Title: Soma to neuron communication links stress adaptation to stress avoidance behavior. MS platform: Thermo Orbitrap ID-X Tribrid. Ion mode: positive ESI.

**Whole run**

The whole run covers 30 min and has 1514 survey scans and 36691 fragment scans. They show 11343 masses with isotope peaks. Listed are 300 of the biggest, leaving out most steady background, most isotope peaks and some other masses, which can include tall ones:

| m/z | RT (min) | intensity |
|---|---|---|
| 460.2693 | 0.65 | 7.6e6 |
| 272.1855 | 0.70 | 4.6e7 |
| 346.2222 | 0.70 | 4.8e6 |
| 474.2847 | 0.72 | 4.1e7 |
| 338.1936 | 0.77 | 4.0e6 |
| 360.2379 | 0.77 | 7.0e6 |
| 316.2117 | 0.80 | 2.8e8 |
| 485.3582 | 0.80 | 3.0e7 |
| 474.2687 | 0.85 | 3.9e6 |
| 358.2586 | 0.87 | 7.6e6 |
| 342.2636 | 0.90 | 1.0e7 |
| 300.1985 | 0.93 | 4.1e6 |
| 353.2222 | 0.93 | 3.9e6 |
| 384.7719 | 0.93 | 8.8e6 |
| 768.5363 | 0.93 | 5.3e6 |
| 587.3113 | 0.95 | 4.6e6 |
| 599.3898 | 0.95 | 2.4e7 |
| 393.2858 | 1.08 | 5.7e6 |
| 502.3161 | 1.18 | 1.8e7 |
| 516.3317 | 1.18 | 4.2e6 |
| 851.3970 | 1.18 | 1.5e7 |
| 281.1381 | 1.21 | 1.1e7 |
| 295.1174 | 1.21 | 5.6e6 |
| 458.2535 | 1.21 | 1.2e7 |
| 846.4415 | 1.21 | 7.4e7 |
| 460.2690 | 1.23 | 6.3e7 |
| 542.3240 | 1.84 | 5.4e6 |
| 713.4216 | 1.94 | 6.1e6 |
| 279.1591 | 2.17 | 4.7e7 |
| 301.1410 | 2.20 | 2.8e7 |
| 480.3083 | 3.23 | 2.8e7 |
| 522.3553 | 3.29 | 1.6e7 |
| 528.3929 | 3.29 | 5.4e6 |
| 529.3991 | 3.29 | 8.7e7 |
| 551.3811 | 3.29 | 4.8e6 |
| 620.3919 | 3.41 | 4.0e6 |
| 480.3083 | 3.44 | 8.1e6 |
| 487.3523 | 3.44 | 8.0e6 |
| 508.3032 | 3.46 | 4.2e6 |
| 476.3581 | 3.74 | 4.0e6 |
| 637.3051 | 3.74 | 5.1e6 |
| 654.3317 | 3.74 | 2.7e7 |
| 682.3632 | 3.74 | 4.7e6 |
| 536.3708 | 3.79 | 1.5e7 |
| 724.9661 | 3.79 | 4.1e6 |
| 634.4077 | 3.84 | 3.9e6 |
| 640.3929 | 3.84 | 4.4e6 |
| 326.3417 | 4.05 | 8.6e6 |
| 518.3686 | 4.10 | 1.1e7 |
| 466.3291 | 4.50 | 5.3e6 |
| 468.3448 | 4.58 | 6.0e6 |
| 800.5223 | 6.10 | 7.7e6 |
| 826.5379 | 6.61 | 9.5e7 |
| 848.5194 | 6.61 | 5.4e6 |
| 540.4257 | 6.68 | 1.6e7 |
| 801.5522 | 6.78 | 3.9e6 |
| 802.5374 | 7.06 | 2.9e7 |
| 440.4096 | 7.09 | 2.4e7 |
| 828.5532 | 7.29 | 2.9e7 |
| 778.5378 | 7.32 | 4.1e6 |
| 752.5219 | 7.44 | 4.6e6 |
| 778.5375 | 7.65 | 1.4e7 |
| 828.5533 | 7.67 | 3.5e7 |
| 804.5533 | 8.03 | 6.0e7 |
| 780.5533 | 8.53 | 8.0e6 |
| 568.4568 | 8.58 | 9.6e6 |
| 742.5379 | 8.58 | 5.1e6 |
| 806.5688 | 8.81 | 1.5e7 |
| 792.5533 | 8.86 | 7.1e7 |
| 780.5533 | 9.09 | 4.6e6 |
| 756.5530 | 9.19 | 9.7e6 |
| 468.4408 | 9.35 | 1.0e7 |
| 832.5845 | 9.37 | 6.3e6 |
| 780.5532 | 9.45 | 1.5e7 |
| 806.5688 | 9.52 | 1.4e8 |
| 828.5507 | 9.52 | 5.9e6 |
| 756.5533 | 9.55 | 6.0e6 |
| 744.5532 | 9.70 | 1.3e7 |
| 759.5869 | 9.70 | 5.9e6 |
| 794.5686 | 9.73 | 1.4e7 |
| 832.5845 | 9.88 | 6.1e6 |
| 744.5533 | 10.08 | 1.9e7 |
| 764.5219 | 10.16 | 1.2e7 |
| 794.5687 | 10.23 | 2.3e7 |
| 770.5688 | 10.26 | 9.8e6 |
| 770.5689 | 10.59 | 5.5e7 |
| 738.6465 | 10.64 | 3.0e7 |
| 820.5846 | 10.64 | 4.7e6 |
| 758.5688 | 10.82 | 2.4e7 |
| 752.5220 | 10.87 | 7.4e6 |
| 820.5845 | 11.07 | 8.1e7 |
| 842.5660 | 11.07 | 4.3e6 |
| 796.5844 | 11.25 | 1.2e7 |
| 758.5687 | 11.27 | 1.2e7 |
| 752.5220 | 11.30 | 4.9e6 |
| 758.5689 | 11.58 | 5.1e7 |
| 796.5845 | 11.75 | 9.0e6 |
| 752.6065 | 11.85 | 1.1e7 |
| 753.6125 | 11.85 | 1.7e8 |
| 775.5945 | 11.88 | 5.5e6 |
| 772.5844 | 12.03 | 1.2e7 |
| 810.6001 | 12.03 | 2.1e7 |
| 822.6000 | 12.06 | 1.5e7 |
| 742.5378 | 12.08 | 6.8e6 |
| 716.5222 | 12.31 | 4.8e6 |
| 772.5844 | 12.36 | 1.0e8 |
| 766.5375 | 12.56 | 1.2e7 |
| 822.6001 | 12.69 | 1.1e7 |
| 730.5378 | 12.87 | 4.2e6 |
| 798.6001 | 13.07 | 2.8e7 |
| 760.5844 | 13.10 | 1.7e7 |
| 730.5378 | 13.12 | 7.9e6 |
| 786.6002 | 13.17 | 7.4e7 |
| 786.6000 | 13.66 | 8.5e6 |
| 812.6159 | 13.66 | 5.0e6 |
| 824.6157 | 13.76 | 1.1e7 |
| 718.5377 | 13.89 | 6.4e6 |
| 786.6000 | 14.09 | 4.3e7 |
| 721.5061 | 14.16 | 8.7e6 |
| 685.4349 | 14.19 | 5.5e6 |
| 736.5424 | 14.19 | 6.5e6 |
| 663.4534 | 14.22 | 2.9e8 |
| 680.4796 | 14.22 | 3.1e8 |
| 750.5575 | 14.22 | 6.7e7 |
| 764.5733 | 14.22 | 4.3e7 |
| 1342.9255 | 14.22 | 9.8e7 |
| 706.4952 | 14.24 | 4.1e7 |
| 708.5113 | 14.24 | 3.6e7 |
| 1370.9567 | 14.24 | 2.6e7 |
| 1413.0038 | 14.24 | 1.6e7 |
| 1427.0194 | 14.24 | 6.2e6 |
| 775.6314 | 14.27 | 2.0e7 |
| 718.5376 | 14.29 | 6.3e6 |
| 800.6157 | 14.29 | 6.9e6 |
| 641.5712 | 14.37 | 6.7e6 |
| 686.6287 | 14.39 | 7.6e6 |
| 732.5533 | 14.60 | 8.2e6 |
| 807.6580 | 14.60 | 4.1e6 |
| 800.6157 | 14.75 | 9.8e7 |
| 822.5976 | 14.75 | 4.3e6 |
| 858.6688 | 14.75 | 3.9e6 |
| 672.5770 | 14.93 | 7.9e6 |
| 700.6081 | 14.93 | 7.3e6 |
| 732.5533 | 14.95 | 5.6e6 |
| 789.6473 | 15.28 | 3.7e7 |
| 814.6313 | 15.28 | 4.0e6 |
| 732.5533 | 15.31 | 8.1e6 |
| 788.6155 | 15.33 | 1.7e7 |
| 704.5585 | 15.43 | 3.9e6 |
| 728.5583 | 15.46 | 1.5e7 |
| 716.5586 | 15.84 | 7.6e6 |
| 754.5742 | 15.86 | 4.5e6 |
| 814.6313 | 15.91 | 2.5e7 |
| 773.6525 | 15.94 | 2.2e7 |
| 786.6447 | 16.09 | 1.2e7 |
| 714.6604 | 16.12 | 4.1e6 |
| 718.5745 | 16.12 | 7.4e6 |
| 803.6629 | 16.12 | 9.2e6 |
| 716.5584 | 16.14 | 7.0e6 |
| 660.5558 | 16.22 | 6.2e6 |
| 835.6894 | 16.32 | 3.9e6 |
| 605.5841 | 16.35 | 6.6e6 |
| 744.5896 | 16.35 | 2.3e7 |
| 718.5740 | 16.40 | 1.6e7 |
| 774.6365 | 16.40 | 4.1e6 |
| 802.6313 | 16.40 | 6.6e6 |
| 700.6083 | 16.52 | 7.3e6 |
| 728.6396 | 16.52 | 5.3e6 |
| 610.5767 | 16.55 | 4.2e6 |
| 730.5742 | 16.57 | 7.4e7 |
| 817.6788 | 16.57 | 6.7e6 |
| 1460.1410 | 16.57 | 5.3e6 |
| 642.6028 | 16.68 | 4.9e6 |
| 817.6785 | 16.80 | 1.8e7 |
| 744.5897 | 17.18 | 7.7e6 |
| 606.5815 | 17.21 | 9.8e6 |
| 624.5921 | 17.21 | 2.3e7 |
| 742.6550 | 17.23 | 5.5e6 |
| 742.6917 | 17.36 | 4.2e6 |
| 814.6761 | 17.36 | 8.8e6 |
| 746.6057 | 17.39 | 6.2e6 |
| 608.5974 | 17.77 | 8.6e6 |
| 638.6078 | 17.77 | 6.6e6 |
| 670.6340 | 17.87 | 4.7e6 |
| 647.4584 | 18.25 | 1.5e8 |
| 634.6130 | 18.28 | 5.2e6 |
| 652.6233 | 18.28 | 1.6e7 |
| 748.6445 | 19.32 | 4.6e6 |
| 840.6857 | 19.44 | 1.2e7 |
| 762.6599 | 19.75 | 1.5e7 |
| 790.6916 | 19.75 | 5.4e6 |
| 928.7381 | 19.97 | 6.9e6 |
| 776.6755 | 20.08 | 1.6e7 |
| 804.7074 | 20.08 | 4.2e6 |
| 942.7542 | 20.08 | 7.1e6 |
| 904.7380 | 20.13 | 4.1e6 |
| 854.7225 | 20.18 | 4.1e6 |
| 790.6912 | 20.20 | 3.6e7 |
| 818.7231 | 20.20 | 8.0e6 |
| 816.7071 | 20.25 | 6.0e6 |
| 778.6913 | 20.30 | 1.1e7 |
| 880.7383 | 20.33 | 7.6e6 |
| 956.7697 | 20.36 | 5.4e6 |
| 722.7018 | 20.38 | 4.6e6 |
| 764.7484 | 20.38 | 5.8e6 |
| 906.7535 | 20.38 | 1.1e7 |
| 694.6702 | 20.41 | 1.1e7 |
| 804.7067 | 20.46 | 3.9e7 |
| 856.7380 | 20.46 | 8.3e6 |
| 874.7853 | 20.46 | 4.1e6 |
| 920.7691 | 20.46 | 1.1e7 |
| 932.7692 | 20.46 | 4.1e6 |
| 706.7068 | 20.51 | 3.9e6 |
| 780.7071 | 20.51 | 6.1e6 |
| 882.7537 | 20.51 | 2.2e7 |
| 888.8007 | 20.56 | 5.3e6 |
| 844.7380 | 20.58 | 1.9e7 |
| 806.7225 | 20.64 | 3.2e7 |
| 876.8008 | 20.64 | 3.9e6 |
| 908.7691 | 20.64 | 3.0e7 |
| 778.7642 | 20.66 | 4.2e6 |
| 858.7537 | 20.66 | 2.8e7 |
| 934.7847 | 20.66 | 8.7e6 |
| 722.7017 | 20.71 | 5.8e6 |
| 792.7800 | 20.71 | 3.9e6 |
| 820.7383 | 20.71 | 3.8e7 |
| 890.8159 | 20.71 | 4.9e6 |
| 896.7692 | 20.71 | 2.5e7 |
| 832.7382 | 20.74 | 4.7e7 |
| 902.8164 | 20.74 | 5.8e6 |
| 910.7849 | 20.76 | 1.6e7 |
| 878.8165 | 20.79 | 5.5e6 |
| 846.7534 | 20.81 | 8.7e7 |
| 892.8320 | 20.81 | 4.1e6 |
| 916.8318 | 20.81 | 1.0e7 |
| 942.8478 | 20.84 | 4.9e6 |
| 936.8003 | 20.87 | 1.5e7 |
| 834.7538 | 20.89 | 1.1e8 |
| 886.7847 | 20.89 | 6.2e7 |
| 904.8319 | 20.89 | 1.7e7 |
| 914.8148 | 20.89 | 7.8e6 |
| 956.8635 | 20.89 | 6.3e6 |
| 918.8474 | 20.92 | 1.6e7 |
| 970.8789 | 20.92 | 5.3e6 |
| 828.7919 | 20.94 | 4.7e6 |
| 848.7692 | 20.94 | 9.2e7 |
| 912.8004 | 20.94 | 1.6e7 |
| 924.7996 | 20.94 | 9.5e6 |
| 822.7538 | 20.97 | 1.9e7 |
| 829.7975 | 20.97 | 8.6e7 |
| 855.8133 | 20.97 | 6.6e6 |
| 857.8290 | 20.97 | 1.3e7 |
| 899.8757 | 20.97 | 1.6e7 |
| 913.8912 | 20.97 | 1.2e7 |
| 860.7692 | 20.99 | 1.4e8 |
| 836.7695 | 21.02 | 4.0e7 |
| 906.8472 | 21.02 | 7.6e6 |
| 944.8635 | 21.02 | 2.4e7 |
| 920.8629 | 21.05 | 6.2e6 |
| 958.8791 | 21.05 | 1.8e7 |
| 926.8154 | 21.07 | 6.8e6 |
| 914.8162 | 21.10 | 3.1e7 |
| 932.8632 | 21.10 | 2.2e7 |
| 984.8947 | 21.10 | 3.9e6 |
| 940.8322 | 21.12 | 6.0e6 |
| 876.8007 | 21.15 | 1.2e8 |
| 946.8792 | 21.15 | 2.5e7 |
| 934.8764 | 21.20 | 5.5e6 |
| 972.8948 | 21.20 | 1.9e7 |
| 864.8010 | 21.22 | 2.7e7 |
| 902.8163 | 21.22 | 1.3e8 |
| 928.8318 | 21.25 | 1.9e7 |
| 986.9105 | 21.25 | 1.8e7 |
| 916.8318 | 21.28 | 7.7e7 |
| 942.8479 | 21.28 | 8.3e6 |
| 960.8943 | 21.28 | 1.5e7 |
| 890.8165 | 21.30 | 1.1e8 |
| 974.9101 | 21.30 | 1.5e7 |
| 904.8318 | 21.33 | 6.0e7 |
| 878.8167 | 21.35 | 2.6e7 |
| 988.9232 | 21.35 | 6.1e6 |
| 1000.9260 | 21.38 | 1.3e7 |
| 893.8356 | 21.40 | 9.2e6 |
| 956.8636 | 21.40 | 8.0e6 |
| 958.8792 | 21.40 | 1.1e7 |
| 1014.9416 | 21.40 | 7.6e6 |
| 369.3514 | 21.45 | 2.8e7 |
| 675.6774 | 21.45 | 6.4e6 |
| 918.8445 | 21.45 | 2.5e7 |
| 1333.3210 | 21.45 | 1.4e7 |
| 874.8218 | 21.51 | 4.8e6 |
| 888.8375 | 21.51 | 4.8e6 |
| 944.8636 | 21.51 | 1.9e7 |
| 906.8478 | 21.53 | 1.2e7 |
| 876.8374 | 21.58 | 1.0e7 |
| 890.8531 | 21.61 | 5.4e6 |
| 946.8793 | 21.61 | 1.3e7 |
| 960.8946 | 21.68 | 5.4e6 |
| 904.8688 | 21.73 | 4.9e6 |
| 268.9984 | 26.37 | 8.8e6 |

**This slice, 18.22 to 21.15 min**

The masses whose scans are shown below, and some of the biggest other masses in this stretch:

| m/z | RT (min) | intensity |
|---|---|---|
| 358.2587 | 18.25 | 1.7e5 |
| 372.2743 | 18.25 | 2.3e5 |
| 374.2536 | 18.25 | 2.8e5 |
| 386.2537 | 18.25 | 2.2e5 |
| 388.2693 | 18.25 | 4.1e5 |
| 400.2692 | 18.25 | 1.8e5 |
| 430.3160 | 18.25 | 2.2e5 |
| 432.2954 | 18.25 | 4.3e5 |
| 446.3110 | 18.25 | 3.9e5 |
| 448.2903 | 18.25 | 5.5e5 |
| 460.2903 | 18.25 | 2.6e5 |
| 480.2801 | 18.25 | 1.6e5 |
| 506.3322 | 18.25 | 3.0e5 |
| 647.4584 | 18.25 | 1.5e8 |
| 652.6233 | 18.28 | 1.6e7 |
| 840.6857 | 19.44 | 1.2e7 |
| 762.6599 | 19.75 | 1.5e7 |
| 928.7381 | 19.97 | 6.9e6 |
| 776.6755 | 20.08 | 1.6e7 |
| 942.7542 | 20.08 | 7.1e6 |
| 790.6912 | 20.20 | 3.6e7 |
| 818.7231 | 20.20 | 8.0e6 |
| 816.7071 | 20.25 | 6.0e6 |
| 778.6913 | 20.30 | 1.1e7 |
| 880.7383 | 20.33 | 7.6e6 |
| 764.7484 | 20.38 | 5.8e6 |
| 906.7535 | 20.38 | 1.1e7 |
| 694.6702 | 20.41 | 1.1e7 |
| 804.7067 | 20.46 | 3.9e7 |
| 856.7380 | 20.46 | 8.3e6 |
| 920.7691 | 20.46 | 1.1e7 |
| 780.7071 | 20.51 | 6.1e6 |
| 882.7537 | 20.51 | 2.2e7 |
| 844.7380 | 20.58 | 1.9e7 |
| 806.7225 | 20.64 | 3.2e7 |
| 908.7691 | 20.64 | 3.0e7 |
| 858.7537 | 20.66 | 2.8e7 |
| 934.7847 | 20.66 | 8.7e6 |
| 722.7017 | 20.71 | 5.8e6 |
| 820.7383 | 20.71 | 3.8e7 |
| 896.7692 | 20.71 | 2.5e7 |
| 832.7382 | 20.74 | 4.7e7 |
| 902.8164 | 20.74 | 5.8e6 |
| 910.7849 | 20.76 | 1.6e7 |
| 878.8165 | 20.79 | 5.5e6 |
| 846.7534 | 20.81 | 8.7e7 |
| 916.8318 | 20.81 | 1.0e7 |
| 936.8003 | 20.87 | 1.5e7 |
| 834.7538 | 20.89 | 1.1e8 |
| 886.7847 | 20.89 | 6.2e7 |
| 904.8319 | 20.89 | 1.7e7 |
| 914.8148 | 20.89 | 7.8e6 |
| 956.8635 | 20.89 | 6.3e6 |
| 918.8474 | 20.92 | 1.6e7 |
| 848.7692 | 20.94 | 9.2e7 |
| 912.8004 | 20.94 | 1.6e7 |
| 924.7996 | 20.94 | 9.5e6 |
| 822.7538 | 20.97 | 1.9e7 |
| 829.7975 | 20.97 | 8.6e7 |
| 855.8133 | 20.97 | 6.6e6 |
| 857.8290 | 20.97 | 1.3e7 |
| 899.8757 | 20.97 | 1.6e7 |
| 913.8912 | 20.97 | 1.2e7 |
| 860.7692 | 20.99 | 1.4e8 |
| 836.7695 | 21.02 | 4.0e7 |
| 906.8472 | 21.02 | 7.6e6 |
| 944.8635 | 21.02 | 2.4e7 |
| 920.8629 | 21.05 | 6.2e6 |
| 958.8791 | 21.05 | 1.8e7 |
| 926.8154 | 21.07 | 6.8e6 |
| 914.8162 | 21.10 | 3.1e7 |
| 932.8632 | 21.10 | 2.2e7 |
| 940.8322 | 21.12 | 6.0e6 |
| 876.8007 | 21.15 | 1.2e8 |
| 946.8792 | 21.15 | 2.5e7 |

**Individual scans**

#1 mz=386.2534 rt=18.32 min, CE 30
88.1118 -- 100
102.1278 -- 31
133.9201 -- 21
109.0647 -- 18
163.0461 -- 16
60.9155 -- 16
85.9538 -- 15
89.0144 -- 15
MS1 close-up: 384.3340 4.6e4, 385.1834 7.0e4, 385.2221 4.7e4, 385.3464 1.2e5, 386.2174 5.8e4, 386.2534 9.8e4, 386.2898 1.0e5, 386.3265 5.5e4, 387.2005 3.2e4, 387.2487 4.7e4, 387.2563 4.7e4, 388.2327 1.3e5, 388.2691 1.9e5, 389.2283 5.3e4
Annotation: Best ion formula, uncertain: C20H36NO6+. This scan alone may not settle the call. (p = 0.88) The spectrum may be mixed.
Fragment ions:
  88.1118 C5H14N+
  102.1278 C6H16N+
  109.0647 C7H9O+

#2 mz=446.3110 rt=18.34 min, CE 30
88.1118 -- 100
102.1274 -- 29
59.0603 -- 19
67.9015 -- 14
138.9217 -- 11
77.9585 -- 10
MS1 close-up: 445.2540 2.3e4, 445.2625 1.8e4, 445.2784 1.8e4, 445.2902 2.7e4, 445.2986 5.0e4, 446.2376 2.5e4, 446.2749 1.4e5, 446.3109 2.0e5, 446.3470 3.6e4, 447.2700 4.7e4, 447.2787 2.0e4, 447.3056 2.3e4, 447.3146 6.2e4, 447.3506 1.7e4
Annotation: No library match. No formula scored well. Fragments with one fitting formula: 102.1274 C6H16N+, 88.1118 C5H14N+, 59.0603 C2H7N2+. The spectrum may be mixed.

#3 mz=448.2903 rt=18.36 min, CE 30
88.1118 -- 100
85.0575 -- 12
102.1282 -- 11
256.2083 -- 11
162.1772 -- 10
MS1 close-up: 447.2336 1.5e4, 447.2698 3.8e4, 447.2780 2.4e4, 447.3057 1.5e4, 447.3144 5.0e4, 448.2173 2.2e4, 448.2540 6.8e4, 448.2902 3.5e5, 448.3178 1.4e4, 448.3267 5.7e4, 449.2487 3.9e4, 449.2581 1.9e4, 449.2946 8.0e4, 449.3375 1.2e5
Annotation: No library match. Tentative formulas, best first: C22H42NO8+ 0.31. Fragments with one fitting formula: 88.1118 C5H14N+.

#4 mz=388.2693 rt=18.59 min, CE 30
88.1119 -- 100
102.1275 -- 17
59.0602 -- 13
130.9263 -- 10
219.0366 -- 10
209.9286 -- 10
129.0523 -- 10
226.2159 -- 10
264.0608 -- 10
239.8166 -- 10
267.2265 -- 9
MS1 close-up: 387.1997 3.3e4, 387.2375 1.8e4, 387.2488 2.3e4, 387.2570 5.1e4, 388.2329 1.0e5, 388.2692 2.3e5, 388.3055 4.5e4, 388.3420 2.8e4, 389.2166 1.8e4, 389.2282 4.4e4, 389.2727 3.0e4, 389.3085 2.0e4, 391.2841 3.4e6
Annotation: Best ion formula, uncertain: C20H38NO6+. This scan alone may not settle the call. (p = 0.77).
Fragment ions:
  88.1119 C5H14N+
  102.1275 C6H16N+
  226.2159 C14H28NO+ (C6H10O5 lost)

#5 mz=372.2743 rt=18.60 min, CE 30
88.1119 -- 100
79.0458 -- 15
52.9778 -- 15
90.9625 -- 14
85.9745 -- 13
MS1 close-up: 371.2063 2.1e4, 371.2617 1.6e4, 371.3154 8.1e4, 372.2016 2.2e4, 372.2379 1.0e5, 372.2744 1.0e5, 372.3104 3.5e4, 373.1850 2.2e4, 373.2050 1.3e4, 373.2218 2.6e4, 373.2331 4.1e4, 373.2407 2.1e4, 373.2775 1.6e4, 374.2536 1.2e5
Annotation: Best ion formula, uncertain: C20H38NO5+. This scan alone may not settle the call. (p = 0.88) The spectrum may be mixed.
Fragment ions:
  88.1119 C5H14N+
Chance of each structure for C20H34O5 [M+NH4]+:
  PGD1, CCCCCC(O)C=CC1C(=O)CC(O)C1CCCCCCC(=O)O, p=21%
  alprostadil, CCCCCC(O)C=CC1C(O)CC(=O)C1CCCCCCC(=O)O, p=3%
  none of these, p=76%

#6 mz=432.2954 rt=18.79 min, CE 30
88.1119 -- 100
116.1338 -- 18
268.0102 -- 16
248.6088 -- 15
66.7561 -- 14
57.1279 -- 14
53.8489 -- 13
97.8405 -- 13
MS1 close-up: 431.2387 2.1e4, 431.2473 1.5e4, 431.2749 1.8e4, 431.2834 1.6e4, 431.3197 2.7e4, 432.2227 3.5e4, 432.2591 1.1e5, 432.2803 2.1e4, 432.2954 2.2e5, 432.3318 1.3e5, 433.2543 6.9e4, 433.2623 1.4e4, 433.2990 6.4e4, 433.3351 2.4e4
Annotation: Best ion formula, uncertain: C22H42NO7+. This scan alone may not settle the call. Some main peaks are unassigned, so the spectrum may be mixed. The spectrum may be mixed.

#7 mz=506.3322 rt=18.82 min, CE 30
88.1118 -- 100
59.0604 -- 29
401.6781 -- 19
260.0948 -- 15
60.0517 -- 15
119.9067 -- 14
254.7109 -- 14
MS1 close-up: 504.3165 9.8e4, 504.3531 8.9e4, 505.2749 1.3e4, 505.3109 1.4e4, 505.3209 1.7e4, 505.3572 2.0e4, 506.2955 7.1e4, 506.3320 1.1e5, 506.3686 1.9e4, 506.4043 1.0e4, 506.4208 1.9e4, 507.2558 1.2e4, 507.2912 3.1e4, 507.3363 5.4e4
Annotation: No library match. No formula scored well. Fragments with one fitting formula: 88.1118 C5H14N+, 59.0604 C2H7N2+. The spectrum may be mixed.

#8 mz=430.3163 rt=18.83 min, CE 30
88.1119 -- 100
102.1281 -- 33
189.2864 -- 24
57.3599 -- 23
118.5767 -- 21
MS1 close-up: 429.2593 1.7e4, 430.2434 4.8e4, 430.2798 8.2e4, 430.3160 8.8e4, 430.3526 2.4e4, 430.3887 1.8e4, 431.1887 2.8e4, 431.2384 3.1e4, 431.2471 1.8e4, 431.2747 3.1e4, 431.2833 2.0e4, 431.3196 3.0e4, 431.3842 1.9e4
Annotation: Best ion formula, uncertain: C23H44NO6+. (p = 0.62) The spectrum may be mixed.
Fragment ions:
  88.1119 C5H14N+
  102.1281 C6H16N+

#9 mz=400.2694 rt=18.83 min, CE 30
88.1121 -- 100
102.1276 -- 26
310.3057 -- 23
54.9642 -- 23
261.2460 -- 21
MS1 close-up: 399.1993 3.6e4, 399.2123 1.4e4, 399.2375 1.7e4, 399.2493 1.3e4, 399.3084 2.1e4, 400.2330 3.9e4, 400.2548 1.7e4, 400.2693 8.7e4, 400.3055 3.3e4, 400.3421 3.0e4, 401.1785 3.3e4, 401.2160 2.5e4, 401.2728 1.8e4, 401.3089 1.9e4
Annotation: Best ion formula, uncertain: C21H38NO6+. Another ion of the same compound would help confirm this. (p = 0.76) The spectrum may be mixed.
Fragment ions:
  88.1121 C5H14N+
  102.1276 C6H16N+

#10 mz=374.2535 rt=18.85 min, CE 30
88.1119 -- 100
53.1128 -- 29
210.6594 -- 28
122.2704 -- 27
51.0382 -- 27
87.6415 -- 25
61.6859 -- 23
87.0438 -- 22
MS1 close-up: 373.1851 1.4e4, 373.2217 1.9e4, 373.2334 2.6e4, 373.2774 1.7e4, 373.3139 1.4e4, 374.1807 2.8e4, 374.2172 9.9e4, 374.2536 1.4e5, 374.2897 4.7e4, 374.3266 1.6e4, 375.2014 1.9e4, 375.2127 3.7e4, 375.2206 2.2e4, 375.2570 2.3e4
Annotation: Best ion formula, uncertain: C19H36NO6+. Some main peaks are unassigned, so the spectrum may be mixed. The spectrum may be mixed.

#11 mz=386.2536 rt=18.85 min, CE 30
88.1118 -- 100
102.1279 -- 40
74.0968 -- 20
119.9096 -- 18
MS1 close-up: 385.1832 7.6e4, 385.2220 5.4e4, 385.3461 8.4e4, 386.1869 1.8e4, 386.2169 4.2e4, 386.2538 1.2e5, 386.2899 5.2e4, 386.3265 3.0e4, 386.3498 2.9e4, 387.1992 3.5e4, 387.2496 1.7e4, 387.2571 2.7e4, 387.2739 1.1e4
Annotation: Best ion formula, uncertain: C20H36NO6+. (p = 0.62) The spectrum may be mixed.
Fragment ions:
  74.0968 C4H12N+
  88.1118 C5H14N+
  102.1279 C6H16N+

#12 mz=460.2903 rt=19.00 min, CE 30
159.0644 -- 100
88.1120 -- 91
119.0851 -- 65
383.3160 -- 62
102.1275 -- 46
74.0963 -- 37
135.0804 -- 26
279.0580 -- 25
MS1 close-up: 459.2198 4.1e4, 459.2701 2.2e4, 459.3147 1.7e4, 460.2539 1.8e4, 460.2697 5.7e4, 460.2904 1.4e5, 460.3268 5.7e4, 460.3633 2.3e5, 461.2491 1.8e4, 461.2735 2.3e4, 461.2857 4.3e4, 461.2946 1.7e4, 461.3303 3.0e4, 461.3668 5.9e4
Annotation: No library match. No formula scored well. Fragments with one fitting formula: 135.0804 C9H11O+, 119.0851 C9H11+, 102.1275 C6H16N+, 88.1120 C5H14N+, 74.0963 C4H12N+. The spectrum may be mixed.

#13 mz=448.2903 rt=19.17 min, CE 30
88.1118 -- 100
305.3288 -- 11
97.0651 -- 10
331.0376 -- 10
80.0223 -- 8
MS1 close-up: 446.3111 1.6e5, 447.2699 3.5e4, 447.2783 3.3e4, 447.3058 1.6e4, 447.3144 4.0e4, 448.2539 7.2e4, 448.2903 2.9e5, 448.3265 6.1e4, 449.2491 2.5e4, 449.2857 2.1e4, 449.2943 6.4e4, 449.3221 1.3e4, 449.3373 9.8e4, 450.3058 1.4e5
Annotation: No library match. Tentative formulas, best first: C22H42NO8+ 0.66. Under C22H42NO8+: peaks explained: 97.0651 C6H9O+, 88.1118 C5H14N+.

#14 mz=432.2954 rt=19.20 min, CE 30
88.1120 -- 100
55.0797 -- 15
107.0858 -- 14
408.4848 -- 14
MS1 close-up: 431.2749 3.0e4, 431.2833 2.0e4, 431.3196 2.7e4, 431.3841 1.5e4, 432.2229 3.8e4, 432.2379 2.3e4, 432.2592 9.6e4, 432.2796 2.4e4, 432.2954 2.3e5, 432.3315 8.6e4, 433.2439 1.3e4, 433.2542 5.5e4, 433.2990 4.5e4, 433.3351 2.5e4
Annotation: Best ion formula, uncertain: C22H42NO7+. This scan alone may not settle the call. (p = 0.71) The spectrum may be mixed.
Fragment ions:
  88.1120 C5H14N+
  107.0858 C8H11+

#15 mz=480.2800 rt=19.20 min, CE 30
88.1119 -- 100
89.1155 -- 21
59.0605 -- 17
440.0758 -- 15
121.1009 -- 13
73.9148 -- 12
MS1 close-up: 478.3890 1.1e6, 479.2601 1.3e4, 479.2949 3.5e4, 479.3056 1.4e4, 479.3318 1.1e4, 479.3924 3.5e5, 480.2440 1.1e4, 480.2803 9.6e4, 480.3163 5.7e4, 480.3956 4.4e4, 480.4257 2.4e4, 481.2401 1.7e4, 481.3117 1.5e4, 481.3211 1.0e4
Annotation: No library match. No formula scored well. Fragments with one fitting formula: 121.1009 C9H13+, 88.1119 C5H14N+, 59.0605 C2H7N2+. The spectrum may be mixed.

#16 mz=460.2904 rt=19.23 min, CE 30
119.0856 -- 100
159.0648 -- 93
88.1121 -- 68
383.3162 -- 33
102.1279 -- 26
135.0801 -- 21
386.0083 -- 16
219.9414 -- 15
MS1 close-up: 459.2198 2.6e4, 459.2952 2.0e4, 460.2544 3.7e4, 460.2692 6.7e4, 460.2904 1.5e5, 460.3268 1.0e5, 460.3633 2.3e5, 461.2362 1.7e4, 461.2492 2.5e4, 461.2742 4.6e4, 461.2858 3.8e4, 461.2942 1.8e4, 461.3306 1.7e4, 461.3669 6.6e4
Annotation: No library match. Tentative formulas, best first: C23H42NO8+ 0.88. Under C23H42NO8+: assigned ions: 159.0648 C7H11O4+, 135.0801 C9H11O+, 119.0856 C9H11+. The spectrum may be mixed.

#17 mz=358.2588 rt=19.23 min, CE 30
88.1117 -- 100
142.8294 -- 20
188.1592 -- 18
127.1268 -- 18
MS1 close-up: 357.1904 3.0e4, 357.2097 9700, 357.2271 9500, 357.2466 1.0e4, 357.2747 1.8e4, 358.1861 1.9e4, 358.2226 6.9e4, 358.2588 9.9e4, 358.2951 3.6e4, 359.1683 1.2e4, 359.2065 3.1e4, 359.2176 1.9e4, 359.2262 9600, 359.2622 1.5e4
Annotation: Best ion formula, uncertain: C19H36NO5+. Another ion of the same compound would help confirm this. (p = 0.83) The spectrum may be mixed.
Fragment ions:
  88.1117 C5H14N+

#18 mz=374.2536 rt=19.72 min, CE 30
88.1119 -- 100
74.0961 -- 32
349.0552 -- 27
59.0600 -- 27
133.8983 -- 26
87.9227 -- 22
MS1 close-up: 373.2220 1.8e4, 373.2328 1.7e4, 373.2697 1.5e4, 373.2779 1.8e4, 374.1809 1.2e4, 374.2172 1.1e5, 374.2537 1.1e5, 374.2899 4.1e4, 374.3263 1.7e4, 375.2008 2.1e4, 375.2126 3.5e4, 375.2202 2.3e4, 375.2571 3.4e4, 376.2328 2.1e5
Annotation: Best ion formula, uncertain: C19H36NO6+. This scan alone may not settle the call. (p = 0.83) The spectrum may be mixed.
Fragment ions:
  74.0961 C4H12N+
  88.1119 C5H14N+

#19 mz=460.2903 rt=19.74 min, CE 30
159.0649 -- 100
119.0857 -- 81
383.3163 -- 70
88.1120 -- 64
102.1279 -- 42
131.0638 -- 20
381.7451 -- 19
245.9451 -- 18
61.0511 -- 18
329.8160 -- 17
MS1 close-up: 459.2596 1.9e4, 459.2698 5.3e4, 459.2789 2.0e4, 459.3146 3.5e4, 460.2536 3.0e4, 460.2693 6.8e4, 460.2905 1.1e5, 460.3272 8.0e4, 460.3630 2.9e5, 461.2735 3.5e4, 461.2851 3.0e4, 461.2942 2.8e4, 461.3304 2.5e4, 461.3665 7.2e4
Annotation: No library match. No formula scored well. Fragments with one fitting formula: 159.0649 C7H11O4+, 119.0857 C9H11+, 102.1279 C6H16N+, 88.1120 C5H14N+. The spectrum may be mixed.

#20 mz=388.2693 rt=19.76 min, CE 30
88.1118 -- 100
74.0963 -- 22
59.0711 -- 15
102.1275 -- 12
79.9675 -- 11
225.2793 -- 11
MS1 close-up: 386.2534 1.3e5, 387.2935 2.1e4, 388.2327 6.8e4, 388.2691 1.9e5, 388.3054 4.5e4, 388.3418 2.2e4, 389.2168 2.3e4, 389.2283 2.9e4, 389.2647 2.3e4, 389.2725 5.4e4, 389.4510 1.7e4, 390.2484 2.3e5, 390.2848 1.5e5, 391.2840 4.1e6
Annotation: Best ion formula, uncertain: C20H38NO6+. This scan alone may not settle the call. (p = 0.88).
Fragment ions:
  74.0963 C4H12N+
  88.1118 C5H14N+
  102.1275 C6H16N+

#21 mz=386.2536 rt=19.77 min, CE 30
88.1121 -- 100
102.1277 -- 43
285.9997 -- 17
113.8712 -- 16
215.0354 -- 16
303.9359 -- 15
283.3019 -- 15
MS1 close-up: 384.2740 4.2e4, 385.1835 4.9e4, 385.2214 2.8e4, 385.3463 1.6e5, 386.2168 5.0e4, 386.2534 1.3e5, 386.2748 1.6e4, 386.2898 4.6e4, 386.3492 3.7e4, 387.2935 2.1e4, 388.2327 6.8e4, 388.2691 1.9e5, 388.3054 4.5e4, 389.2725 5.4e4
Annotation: Best ion formula, uncertain: C20H36NO6+. (p = 0.80) The spectrum may be mixed.
Fragment ions:
  88.1121 C5H14N+
  102.1277 C6H16N+

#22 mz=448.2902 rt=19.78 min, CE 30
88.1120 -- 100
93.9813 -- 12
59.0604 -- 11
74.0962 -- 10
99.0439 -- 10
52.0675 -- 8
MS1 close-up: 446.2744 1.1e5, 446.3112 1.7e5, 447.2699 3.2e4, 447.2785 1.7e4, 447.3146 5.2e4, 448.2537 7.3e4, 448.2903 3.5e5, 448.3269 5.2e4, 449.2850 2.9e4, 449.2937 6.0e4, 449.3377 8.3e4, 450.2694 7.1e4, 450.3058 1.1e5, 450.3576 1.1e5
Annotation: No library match. No formula scored well. Fragments with one fitting formula: 99.0439 C5H7O2+, 88.1120 C5H14N+, 74.0962 C4H12N+, 59.0604 C2H7N2+.

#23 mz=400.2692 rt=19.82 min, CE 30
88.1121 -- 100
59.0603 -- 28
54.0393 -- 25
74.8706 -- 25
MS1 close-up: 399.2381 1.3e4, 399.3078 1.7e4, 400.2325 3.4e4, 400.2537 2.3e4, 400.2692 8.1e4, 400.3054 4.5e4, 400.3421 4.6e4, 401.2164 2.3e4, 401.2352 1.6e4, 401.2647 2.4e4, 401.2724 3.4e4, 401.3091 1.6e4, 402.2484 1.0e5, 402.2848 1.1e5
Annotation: Best ion formula, uncertain: C21H38NO6+. Another ion of the same compound would help confirm this. (p = 0.80) The spectrum may be mixed.
Fragment ions:
  88.1121 C5H14N+

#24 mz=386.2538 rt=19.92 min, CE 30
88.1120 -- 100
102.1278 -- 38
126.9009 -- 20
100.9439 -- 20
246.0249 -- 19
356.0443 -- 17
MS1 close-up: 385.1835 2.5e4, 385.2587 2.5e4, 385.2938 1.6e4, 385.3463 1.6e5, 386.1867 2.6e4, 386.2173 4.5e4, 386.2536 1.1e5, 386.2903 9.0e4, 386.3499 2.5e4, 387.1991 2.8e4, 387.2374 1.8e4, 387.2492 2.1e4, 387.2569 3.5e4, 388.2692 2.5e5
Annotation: Best ion formula, uncertain: C20H36NO6+. This scan alone may not settle the call. (p = 0.78) The spectrum may be mixed.
Fragment ions:
  88.1120 C5H14N+
  102.1278 C6H16N+

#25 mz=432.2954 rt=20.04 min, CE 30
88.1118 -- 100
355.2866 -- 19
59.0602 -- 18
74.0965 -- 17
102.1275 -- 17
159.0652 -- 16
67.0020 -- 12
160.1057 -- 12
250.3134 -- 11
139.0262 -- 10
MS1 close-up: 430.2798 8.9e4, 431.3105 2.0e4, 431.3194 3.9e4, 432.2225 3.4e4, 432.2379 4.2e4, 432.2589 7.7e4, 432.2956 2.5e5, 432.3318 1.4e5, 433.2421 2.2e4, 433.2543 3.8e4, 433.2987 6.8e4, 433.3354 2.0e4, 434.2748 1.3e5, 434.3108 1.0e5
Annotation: Best ion formula, uncertain: C22H42NO7+. (p = 0.72) The spectrum may be mixed.
Fragment ions:
  74.0965 C4H12N+
  88.1118 C5H14N+
  102.1275 C6H16N+
  139.0262 C6H5NO3+•
  159.0652 C7H11O4+
Chance of each structure for C22H38O7 [M+NH4]+:
  Ascorbyl palmitate, CCCCCCCCCCCCCCCC(=O)OCC(O)C1OC(=O)C(O)=C1O, p=14%
  none of these, p=86%

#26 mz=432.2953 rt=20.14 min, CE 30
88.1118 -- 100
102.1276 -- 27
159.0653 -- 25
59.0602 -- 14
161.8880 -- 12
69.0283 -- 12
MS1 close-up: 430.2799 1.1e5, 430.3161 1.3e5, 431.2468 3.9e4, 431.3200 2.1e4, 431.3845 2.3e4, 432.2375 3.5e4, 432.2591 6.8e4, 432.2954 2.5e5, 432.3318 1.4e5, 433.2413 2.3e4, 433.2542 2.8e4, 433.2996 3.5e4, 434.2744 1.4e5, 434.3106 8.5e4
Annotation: Best ion formula, uncertain: C22H42NO7+. (p = 0.72).
Fragment ions:
  88.1118 C5H14N+
  102.1276 C6H16N+
  159.0653 C7H11O4+
Chance of each structure for C22H38O7 [M+NH4]+:
  Ascorbyl palmitate, CCCCCCCCCCCCCCCC(=O)OCC(O)C1OC(=O)C(O)=C1O, p=14%
  none of these, p=86%

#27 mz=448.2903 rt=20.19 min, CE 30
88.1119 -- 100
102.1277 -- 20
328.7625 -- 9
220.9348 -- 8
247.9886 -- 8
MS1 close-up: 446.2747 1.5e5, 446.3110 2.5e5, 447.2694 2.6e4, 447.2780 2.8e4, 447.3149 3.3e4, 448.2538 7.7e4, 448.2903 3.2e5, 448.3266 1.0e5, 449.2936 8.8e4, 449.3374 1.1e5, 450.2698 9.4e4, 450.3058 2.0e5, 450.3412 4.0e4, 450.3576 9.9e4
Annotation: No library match. Tentative formulas, best first: C22H42NO8+ 0.47. Fragments with one fitting formula: 102.1277 C6H16N+, 88.1119 C5H14N+.

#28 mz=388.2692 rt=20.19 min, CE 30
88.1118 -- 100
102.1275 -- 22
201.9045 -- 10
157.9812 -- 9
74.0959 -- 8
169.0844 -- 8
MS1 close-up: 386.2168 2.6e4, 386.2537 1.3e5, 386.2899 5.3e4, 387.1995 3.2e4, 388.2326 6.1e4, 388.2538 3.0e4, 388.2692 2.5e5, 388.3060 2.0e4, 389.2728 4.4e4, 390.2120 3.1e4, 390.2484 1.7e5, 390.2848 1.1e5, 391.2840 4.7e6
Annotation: Best ion formula, uncertain: C20H38NO6+. This scan alone may not settle the call. (p = 0.79).
Fragment ions:
  74.0959 C4H12N+
  88.1118 C5H14N+
  102.1275 C6H16N+

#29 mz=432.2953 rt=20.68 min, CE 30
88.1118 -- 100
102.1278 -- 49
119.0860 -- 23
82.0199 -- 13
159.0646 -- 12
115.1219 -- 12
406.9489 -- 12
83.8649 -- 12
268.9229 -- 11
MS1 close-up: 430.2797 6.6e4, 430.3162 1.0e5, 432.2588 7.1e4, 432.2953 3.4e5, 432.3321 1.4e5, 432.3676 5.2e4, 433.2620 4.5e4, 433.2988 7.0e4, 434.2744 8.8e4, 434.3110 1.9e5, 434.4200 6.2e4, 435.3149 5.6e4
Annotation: Best ion formula, uncertain: C22H42NO7+. (p = 0.72).
Fragment ions:
  88.1118 C5H14N+
  102.1278 C6H16N+
  119.0860 C9H11+
  159.0646 C7H11O4+
Chance of each structure for C22H38O7 [M+NH4]+:
  Ascorbyl palmitate, CCCCCCCCCCCCCCCC(=O)OCC(O)C1OC(=O)C(O)=C1O, p=14%
  none of these, p=86%

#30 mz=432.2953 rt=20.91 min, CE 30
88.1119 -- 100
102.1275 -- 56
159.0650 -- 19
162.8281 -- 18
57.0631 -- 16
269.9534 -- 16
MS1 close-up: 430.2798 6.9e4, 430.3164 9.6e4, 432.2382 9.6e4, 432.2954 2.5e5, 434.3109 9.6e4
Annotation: Best ion formula, uncertain: C22H42NO7+. (p = 0.72).
Fragment ions:
  88.1119 C5H14N+
  102.1275 C6H16N+
  159.0650 C7H11O4+
Chance of each structure for C22H38O7 [M+NH4]+:
  Ascorbyl palmitate, CCCCCCCCCCCCCCCC(=O)OCC(O)C1OC(=O)C(O)=C1O, p=14%
  none of these, p=86%

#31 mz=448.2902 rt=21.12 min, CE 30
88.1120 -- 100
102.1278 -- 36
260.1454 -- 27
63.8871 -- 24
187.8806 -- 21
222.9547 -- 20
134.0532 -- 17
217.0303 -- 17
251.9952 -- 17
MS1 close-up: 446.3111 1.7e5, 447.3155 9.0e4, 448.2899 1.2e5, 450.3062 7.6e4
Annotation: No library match. No formula scored well. Fragments with one fitting formula: 102.1278 C6H16N+, 88.1120 C5H14N+.

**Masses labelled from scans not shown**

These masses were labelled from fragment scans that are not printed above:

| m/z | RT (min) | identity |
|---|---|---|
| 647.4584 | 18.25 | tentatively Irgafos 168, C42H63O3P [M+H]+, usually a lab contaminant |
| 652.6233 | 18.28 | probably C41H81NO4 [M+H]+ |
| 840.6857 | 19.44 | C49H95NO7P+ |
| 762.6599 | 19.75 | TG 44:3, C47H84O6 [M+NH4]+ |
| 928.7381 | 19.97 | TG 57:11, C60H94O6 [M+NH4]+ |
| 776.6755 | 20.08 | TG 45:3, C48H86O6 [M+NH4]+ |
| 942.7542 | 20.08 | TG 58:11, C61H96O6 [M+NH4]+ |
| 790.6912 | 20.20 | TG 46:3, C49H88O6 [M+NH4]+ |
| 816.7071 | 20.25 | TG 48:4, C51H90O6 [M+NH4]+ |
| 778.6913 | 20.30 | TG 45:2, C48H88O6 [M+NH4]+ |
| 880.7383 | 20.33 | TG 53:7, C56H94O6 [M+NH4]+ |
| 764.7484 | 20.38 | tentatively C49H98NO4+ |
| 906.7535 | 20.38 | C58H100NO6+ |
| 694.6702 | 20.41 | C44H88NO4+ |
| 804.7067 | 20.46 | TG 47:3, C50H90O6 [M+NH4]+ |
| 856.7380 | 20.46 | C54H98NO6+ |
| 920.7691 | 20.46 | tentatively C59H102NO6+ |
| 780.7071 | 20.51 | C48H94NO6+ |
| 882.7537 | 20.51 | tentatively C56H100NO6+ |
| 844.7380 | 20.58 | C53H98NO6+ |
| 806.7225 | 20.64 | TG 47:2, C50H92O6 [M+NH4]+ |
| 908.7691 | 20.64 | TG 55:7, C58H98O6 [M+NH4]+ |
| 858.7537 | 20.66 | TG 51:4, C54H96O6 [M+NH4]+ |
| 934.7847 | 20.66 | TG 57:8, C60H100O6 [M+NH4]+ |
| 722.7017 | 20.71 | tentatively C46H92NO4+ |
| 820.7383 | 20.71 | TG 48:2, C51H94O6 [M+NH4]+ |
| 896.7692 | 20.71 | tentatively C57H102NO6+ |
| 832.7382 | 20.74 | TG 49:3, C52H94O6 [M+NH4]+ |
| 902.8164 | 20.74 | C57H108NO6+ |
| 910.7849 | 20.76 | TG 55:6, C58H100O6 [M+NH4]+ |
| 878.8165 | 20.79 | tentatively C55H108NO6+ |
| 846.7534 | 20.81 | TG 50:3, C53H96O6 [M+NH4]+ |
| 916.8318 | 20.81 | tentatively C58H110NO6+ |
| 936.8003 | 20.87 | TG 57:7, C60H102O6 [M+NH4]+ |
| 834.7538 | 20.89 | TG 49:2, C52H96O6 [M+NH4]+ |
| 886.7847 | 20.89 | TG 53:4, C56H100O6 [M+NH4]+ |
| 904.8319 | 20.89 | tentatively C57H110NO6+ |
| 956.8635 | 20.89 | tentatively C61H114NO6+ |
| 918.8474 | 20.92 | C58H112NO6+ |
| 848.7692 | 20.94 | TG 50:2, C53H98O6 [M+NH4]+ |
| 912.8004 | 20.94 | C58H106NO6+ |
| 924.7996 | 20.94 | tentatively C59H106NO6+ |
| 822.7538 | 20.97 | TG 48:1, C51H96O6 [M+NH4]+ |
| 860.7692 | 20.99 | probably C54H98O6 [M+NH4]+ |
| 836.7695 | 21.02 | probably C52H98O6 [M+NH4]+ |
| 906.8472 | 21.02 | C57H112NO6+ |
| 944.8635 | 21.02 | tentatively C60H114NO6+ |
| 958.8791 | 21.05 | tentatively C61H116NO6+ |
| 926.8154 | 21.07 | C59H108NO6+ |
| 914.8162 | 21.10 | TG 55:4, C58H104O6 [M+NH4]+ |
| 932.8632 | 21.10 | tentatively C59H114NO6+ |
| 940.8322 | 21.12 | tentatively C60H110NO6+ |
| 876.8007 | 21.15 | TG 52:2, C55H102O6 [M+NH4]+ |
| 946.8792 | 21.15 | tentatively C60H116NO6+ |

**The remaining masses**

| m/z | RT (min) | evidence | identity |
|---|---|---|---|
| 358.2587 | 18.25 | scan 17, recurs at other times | tentatively C19H36NO5+ (the spectrum may be mixed) (perhaps background, or a peak's tail) |
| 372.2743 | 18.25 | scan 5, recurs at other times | tentatively C20H38NO5+ (the spectrum may be mixed) (perhaps background, or a peak's tail) |
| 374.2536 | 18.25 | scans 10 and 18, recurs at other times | tentatively C19H36NO6+ (the spectrum may be mixed) (perhaps background, or a peak's tail) |
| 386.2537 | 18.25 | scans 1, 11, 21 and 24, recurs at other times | tentatively C20H36NO6+ (the spectrum may be mixed) (perhaps background, or a peak's tail) |
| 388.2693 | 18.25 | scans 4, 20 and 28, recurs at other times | tentatively C20H38NO6+ (perhaps background, or a peak's tail) |
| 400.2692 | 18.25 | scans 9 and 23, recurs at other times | tentatively C21H38NO6+ (the spectrum may be mixed) (perhaps background, or a peak's tail) |
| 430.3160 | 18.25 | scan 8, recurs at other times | tentatively C23H44NO6+ (the spectrum may be mixed) (perhaps background, or a peak's tail) |
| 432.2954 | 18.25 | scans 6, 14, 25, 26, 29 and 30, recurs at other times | tentatively C22H42NO7+ (the spectrum may be mixed) (perhaps background, or a peak's tail) |
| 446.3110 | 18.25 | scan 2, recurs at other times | unassigned (perhaps background, or a peak's tail) |
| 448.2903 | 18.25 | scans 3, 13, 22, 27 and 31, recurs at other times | unassigned (perhaps background, or a peak's tail) |
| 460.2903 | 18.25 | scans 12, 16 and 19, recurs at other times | unassigned (perhaps background, or a peak's tail) |
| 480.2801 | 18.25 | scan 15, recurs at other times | unassigned (perhaps background, or a peak's tail) |
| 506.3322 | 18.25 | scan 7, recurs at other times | unassigned (perhaps background, or a peak's tail) |
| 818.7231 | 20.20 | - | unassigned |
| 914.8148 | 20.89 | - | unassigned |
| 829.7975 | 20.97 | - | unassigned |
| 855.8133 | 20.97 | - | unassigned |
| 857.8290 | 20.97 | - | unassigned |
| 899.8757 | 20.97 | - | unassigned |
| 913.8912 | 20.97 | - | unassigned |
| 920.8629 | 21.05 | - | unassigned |